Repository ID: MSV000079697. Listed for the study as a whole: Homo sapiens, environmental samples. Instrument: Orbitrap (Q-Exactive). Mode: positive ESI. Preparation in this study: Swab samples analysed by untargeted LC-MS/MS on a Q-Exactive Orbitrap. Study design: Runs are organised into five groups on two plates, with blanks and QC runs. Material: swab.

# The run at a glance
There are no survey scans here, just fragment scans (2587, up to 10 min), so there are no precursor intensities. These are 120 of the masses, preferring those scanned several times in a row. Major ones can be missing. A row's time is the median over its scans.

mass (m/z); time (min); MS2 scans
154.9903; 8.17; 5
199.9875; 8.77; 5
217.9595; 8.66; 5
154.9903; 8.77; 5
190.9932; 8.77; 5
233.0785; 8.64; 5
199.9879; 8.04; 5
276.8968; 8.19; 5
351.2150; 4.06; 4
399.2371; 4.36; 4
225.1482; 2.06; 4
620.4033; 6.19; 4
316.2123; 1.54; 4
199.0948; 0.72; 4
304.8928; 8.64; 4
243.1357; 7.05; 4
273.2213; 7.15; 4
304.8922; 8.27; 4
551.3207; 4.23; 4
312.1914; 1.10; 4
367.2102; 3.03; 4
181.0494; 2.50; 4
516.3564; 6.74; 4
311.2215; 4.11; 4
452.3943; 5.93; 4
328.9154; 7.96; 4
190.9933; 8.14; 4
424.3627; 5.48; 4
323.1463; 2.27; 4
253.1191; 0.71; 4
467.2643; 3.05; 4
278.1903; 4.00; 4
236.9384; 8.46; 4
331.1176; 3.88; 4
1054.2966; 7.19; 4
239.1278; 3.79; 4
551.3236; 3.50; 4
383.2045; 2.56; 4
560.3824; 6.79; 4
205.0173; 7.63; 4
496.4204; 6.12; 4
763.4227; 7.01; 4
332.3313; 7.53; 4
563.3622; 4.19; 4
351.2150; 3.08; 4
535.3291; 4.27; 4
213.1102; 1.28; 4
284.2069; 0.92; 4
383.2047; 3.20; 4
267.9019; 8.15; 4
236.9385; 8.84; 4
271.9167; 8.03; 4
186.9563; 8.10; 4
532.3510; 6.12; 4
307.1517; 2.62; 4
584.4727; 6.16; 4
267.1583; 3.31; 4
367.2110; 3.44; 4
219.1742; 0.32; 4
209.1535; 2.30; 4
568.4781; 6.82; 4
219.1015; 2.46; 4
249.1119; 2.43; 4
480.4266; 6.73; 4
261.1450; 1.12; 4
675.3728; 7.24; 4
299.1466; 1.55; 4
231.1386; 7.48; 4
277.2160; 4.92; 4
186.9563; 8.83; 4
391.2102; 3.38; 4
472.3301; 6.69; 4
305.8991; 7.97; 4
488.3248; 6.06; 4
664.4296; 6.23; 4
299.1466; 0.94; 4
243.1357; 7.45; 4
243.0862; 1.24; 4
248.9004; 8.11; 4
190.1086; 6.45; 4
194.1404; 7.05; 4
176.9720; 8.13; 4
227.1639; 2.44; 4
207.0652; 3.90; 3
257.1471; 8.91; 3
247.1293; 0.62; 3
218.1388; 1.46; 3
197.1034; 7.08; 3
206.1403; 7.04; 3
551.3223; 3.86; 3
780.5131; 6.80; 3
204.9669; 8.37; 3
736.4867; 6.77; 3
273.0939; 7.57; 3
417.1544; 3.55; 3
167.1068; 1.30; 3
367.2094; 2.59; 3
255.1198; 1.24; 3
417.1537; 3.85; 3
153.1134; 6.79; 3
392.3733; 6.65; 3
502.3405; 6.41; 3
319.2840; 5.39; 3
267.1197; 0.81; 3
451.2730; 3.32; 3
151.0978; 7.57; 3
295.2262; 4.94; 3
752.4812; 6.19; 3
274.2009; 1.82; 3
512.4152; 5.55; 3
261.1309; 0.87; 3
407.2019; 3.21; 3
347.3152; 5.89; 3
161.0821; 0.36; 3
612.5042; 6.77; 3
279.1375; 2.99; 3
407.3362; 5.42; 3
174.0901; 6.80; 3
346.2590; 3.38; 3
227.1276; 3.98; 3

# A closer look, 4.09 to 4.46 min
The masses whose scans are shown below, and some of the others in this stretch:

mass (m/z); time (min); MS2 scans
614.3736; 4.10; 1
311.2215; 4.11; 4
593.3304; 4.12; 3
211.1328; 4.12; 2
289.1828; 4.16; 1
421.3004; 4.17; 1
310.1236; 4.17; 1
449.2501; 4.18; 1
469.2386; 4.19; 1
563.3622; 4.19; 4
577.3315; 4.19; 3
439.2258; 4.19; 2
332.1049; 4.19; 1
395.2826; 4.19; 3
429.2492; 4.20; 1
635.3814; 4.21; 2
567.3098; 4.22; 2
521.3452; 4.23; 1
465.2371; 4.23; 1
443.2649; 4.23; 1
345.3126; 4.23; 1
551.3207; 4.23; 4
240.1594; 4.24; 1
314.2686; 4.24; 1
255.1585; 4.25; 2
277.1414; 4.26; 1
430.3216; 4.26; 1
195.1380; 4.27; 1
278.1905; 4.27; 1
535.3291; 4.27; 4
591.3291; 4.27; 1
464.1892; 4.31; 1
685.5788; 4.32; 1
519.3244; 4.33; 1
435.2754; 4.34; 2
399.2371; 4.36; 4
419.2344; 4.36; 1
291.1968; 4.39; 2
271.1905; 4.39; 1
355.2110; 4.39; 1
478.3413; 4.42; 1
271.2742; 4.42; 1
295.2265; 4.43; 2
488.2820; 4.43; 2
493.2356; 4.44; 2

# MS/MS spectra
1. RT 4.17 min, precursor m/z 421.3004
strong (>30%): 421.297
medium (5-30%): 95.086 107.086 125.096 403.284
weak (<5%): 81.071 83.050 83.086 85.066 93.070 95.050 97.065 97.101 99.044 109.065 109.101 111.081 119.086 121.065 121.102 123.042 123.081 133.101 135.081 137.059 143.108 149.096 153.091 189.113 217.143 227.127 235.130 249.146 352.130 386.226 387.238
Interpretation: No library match. No formula scored well. Small ions: 149.096 C10H13O+, 135.081 C9H11O+, 133.101 C10H13+, 123.081 C8H11O+, 121.065 C8H9O+, 119.086 C9H11+, 111.081 C7H11O+, 109.101 C8H13+, 109.065 C7H9O+, 107.086 C8H11+, 99.044 C5H7O2+, 97.101 C7H13+, 97.065 C6H9O+, 95.086 C7H11+, 95.050 C6H7O+, 93.070 C7H9+, 83.086 C6H11+, 83.050 C5H7O+, 81.071 C6H9+.

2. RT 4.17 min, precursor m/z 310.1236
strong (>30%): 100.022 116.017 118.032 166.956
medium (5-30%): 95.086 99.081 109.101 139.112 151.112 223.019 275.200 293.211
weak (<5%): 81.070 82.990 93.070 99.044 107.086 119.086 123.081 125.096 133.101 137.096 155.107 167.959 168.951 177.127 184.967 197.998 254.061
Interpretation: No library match. No formula scored well. Small ions: 151.112 C10H15O+, 139.112 C9H15O+, 109.101 C8H13+, 99.081 C6H11O+, 95.086 C7H11+.

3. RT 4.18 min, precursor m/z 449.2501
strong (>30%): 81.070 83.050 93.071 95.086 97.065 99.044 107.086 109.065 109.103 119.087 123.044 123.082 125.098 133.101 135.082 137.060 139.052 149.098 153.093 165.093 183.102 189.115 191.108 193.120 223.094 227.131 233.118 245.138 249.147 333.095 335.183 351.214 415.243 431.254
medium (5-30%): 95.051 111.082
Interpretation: Likely formula C23H38O7 ([M+Na]+, ion C23H38NaO7+). A better scan would help confirm this. (p = 0.72).
Assigned peaks: 81.070 C6H9+ | 83.050 C5H7O+ | 95.086 C7H11+ | 97.065 C6H9O+ | 99.044 C5H7O2+ | 107.086 C8H11+ | 109.065 C7H9O+ | 123.044 C7H7O2+ | 133.101 C10H13+ | 137.060 C8H9O2+ | 183.102 C10H15O3+ | 191.108 C12H15O2+ | 193.120 C10H18NaO2+ | 223.094 C10H16NaO4+ | 233.118 C14H17O3+ | 245.138 C12H21O5+ | 249.147 C13H22NaO3+ | 335.183 C17H28NaO5+ | 351.214 C18H32NaO5+

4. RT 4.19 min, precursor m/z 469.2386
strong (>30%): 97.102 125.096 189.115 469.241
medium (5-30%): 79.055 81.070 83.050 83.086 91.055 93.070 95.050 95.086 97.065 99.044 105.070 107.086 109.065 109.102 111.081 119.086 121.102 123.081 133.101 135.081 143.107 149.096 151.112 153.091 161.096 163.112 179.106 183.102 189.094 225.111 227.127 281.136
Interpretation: Likely formula C22H38O9 ([M+Na]+, ion C22H38NaO9+). A better scan would help confirm this. (p = 0.76).
Assigned peaks: 79.055 C6H7+ | 81.070 C6H9+ | 83.050 C5H7O+ | 83.086 C6H11+ | 91.055 C7H7+ | 93.070 C7H9+ | 95.050 C6H7O+ | 95.086 C7H11+ | 97.065 C6H9O+ | 97.102 C7H13+ | 99.044 C5H7O2+ | 105.070 C8H9+ | 107.086 C8H11+ | 109.065 C7H9O+ | 109.102 C8H13+ | 111.081 C7H11O+ | 119.086 C9H11+ | 121.102 C9H13+ | 123.081 C8H11O+ | 133.101 C10H13+ | 135.081 C9H11O+ | 143.107 C8H15O2+ | 149.096 C10H13O+ | 151.112 C10H15O+ | 153.091 C9H13O2+ | 161.096 C11H13O+ | 163.112 C11H15O+ | 179.106 C11H15O2+ | 183.102 C10H15O3+ | 225.111 C10H18NaO4+ | 227.127 C12H19O4+ | 281.136 C13H22NaO5+ | 469.241 precursor

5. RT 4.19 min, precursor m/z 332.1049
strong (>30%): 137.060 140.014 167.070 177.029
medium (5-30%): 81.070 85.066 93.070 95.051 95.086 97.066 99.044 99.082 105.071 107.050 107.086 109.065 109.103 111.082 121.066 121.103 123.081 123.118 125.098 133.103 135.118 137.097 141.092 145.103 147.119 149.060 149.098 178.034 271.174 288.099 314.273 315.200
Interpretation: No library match. No formula scored well. Small ions: 123.081 C8H11O+, 109.065 C7H9O+, 107.086 C8H11+, 99.044 C5H7O2+, 95.086 C7H11+, 93.070 C7H9+, 81.070 C6H9+.

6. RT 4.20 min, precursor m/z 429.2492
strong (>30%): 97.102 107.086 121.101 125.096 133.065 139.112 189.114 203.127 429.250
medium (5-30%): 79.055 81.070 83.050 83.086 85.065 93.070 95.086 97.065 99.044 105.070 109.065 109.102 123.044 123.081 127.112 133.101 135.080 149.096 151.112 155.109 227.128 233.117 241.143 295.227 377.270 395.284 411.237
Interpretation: Composition C22H37O8+; not identified further. A better scan would help confirm this. (p = 0.92).
Assigned peaks: 79.055 C6H7+ | 81.070 C6H9+ | 83.050 C5H7O+ | 83.086 C6H11+ | 85.065 C5H9O+ | 93.070 C7H9+ | 95.086 C7H11+ | 97.065 C6H9O+ | 97.102 C7H13+ | 99.044 C5H7O2+ | 105.070 C8H9+ | 107.086 C8H11+ | 109.065 C7H9O+ | 109.102 C8H13+ | 121.101 C9H13+ | 123.044 C7H7O2+ | 123.081 C8H11O+ | 127.112 C8H15O+ | 133.065 C9H9O+ | 133.101 C10H13+ | 135.080 C9H11O+ | 139.112 C9H15O+ | 149.096 C10H13O+ | 151.112 C10H15O+ | 203.127 C10H19O4+ | 227.128 C12H19O4+ | 233.117 C14H17O3+ | 241.143 C13H21O4+ | 295.227 C18H31O3+ | 411.237 C22H35O7+ | 429.250 precursor

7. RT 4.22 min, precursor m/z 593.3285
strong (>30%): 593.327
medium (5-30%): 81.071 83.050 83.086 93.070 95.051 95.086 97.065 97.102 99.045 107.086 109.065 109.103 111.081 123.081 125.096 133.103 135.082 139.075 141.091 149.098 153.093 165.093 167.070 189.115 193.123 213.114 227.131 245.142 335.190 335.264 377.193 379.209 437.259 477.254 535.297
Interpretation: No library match. Ranked ion formulas (unconfirmed): C27H49N2O12+, score 0.12. Small ions: 141.091 C8H13O2+, 123.081 C8H11O+, 111.081 C7H11O+, 109.065 C7H9O+, 107.086 C8H11+, 99.045 C5H7O2+, 97.102 C7H13+, 97.065 C6H9O+, 95.086 C7H11+, 93.070 C7H9+, 83.086 C6H11+, 83.050 C5H7O+, 81.071 C6H9+.

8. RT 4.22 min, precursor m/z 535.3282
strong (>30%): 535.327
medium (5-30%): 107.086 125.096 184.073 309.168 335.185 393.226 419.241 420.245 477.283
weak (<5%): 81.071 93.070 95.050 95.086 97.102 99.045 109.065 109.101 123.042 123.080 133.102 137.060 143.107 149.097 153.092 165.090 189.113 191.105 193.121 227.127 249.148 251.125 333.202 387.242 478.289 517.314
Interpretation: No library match. No formula scored well. Small ions: 143.107 C8H15O2+, 123.080 C8H11O+, 109.101 C8H13+, 109.065 C7H9O+, 107.086 C8H11+, 99.045 C5H7O2+, 97.102 C7H13+, 95.086 C7H11+, 95.050 C6H7O+, 93.070 C7H9+, 81.071 C6H9+.

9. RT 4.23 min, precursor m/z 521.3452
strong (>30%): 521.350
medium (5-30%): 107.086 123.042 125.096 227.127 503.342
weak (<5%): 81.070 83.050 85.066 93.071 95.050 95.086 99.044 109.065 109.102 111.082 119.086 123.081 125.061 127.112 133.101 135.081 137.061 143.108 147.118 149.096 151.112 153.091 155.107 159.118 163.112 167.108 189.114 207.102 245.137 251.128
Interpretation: Tentative composition C30H49O7+. This ion alone may not settle the call. (p = 0.71).
Assigned peaks: 81.070 C6H9+ | 83.050 C5H7O+ | 93.071 C7H9+ | 95.050 C6H7O+ | 95.086 C7H11+ | 99.044 C5H7O2+ | 107.086 C8H11+ | 109.065 C7H9O+ | 109.102 C8H13+ | 119.086 C9H11+ | 123.081 C8H11O+ | 125.061 C7H9O2+ | 127.112 C8H15O+ | 133.101 C10H13+ | 135.081 C9H11O+ | 143.108 C8H15O2+ | 149.096 C10H13O+ | 151.112 C10H15O+ | 153.091 C9H13O2+ | 155.107 C9H15O2+ | 163.112 C11H15O+ | 207.102 C12H15O3+ | 227.127 C12H19O4+ | 251.128 C14H19O4+ | 521.350 precursor

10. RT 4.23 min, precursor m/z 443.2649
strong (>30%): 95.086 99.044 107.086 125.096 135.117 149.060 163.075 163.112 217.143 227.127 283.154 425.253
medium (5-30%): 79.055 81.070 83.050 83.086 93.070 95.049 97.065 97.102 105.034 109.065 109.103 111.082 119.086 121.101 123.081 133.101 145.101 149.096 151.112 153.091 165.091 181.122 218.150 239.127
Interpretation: Likely formula C23H38O8 ([M+H]+, ion C23H39O8+). (p = 0.81).
Assigned peaks: 79.055 C6H7+ | 81.070 C6H9+ | 83.050 C5H7O+ | 83.086 C6H11+ | 93.070 C7H9+ | 95.049 C6H7O+ | 95.086 C7H11+ | 97.065 C6H9O+ | 97.102 C7H13+ | 99.044 C5H7O2+ | 105.034 C7H5O+ | 107.086 C8H11+ | 109.065 C7H9O+ | 119.086 C9H11+ | 121.101 C9H13+ | 123.081 C8H11O+ | 133.101 C10H13+ | 135.117 C10H15+ | 145.101 C11H13+ | 149.060 C9H9O2+ | 149.096 C10H13O+ | 151.112 C10H15O+ | 153.091 C9H13O2+ | 163.075 C10H11O2+ | 163.112 C11H15O+ | 165.091 C10H13O2+ | 181.122 C11H17O2+ | 217.143 C11H21O4+ | 227.127 C12H19O4+ | 239.127 C13H19O4+ | 283.154 C15H23O5+ | 425.253 C23H37O7+

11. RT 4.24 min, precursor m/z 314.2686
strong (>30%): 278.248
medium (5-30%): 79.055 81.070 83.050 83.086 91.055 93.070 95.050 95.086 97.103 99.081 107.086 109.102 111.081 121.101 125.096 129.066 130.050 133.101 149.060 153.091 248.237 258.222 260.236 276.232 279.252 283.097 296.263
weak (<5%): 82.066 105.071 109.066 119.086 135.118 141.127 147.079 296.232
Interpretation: Likely formula C18H35NO3 ([M+H]+, ion C18H36NO3+). (p = 0.74).
Assigned peaks: 79.055 C6H7+ | 81.070 C6H9+ | 83.050 C5H7O+ | 83.086 C6H11+ | 91.055 C7H7+ | 93.070 C7H9+ | 95.050 C6H7O+ | 95.086 C7H11+ | 99.081 C6H11O+ | 107.086 C8H11+ | 109.102 C8H13+ | 111.081 C7H11O+ | 119.086 C9H11+ | 121.101 C9H13+ | 130.050 C5H8NO3+ | 133.101 C10H13+ | 141.127 C9H17O+ | 153.091 C9H13O2+ | 248.237 C17H30N+ | 260.236 C18H30N+ | 278.248 C18H32NO+

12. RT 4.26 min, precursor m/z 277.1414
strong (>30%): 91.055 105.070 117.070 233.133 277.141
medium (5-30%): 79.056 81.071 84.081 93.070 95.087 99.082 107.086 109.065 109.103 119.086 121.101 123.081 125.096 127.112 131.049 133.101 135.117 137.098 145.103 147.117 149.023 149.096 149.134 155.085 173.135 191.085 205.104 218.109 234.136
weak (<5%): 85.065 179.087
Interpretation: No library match. No formula scored well. Small ions: 155.085 C12H11+, 149.096 C10H13O+, 147.117 C11H15+, 135.117 C10H15+, 133.101 C10H13+, 127.112 C8H15O+, 123.081 C8H11O+, 121.101 C9H13+, 119.086 C9H11+, 109.065 C7H9O+, 107.086 C8H11+, 105.070 C8H9+, 93.070 C7H9+, 91.055 C7H7+, 85.065 C5H9O+, 84.081 C5H10N+.

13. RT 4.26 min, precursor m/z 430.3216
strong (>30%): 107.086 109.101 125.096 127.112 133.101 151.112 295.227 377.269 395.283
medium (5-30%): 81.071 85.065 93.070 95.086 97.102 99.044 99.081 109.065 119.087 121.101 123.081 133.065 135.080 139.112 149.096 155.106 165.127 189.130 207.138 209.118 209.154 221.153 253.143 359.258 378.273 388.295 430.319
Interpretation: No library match. No formula scored well. Small ions: 165.127 C11H17O+, 151.112 C10H15O+, 149.096 C10H13O+, 139.112 C9H15O+, 135.080 C9H11O+, 133.101 C10H13+, 127.112 C8H15O+, 123.081 C8H11O+, 121.101 C9H13+, 109.101 C8H13+, 109.065 C7H9O+, 107.086 C8H11+, 99.081 C6H11O+, 99.044 C5H7O2+, 97.102 C7H13+, 95.086 C7H11+, 93.070 C7H9+, 85.065 C5H9O+, 81.071 C6H9+.

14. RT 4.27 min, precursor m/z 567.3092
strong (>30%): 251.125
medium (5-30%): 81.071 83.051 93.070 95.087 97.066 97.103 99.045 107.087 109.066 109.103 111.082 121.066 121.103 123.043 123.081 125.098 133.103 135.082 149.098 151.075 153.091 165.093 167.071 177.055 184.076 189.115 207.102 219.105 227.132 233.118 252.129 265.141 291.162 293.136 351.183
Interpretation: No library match. No formula scored well. Small ions: 123.081 C8H11O+, 93.070 C7H9+.

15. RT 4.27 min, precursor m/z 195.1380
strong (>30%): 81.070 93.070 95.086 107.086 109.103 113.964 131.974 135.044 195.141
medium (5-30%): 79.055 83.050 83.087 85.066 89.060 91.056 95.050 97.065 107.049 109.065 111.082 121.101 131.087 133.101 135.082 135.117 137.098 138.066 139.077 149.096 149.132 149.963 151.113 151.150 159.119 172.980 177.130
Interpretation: Likely formula C12H18O2 ([M+H]+, ion C12H19O2+).

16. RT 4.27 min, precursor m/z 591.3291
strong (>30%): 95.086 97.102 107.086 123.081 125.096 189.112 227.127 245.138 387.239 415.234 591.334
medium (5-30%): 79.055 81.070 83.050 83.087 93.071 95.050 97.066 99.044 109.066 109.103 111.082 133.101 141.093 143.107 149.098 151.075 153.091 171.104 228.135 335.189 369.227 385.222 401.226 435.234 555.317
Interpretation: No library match. Ranked ion formulas (unconfirmed): C29H52O10P+, score 0.32. Small ions: 143.107 C8H15O2+, 133.101 C10H13+, 123.081 C8H11O+, 107.086 C8H11+, 99.044 C5H7O2+, 97.102 C7H13+, 95.086 C7H11+, 95.050 C6H7O+, 83.050 C5H7O+, 81.070 C6H9+, 79.055 C6H7+.

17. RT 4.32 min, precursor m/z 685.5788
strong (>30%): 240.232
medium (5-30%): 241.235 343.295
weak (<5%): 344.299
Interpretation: Composition C38H77N4O6+; not identified further. (p = 0.97).
Assigned peaks: 240.232 C15H30NO+ | 343.295 C19H39N2O3+

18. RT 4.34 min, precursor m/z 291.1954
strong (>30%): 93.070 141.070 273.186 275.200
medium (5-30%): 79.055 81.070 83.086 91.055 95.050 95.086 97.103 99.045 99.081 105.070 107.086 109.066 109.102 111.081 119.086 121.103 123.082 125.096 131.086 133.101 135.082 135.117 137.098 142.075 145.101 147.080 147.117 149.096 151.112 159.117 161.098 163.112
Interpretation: Composition C18H27O3+; not identified further. (p = 1.00).
Assigned peaks: 79.055 C6H7+ | 81.070 C6H9+ | 83.086 C6H11+ | 91.055 C7H7+ | 93.070 C7H9+ | 95.050 C6H7O+ | 95.086 C7H11+ | 99.045 C5H7O2+ | 99.081 C6H11O+ | 105.070 C8H9+ | 107.086 C8H11+ | 109.102 C8H13+ | 111.081 C7H11O+ | 119.086 C9H11+ | 131.086 C10H11+ | 133.101 C10H13+ | 135.117 C10H15+ | 141.070 C11H9+ | 145.101 C11H13+ | 147.080 C10H11O+ | 147.117 C11H15+ | 149.096 C10H13O+ | 151.112 C10H15O+ | 159.117 C12H15+ | 163.112 C11H15O+ | 273.186 C18H25O2+

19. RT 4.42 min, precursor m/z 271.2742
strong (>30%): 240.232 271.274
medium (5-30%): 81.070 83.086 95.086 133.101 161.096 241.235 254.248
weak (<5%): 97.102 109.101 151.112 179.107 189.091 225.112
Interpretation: Likely formula C16H34N2O ([M+H]+, ion C16H35N2O+). (p = 0.98).
Possible structures for C16H34N2O [M+H]+ (probability): N-[3-(methylamino)propyl]dodecanamide, CCCCCCCCCCCC(=O)NCCCNC (25%) | something else (75%)
Assigned peaks: 81.070 C6H9+ | 83.086 C6H11+ | 95.086 C7H11+ | 109.101 C8H13+ | 133.101 C10H13+ | 240.232 C15H30NO+ | 254.248 C16H32NO+ | 271.274 precursor

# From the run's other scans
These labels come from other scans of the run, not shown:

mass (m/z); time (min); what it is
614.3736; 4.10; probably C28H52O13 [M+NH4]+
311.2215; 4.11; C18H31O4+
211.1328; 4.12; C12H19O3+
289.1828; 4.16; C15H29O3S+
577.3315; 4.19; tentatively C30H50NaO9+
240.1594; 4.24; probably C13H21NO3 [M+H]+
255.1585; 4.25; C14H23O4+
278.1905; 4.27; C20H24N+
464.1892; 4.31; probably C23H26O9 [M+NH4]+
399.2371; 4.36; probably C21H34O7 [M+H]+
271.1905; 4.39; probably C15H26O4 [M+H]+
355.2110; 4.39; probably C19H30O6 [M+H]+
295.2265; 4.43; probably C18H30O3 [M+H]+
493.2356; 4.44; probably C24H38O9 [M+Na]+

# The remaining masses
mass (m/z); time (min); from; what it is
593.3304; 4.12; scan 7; unlabelled
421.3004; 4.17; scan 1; unlabelled
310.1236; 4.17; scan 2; unlabelled
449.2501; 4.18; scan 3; probably C23H38O7 [M+Na]+
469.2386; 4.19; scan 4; probably C22H38O9 [M+Na]+
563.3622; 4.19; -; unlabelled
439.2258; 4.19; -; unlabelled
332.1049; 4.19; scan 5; unlabelled
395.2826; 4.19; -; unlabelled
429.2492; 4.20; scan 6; probably C22H37O8+
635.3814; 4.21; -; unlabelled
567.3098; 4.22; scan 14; unlabelled
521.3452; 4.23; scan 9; tentatively C30H49O7+
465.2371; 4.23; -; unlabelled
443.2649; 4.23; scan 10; probably C23H38O8 [M+H]+
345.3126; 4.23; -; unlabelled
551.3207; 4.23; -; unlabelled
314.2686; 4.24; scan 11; probably C18H35NO3 [M+H]+
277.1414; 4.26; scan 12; unlabelled
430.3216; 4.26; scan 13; unlabelled
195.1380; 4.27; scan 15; probably C12H18O2 [M+H]+
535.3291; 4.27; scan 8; unlabelled
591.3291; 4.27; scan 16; unlabelled
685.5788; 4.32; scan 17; C38H77N4O6+
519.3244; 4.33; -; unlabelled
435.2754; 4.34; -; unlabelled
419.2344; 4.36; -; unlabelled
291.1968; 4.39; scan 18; C18H27O3+
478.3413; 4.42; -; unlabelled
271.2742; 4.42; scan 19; probably C16H34N2O [M+H]+
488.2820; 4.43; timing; probably [M+NH4]+ of the molecule that gives 493.2356 (C24H38O9)

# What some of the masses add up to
- At 4.44 min, 2 masses probably come from one molecule, C24H38O9: 493.2356 [M+Na]+ and 488.2820 [M+NH4]+.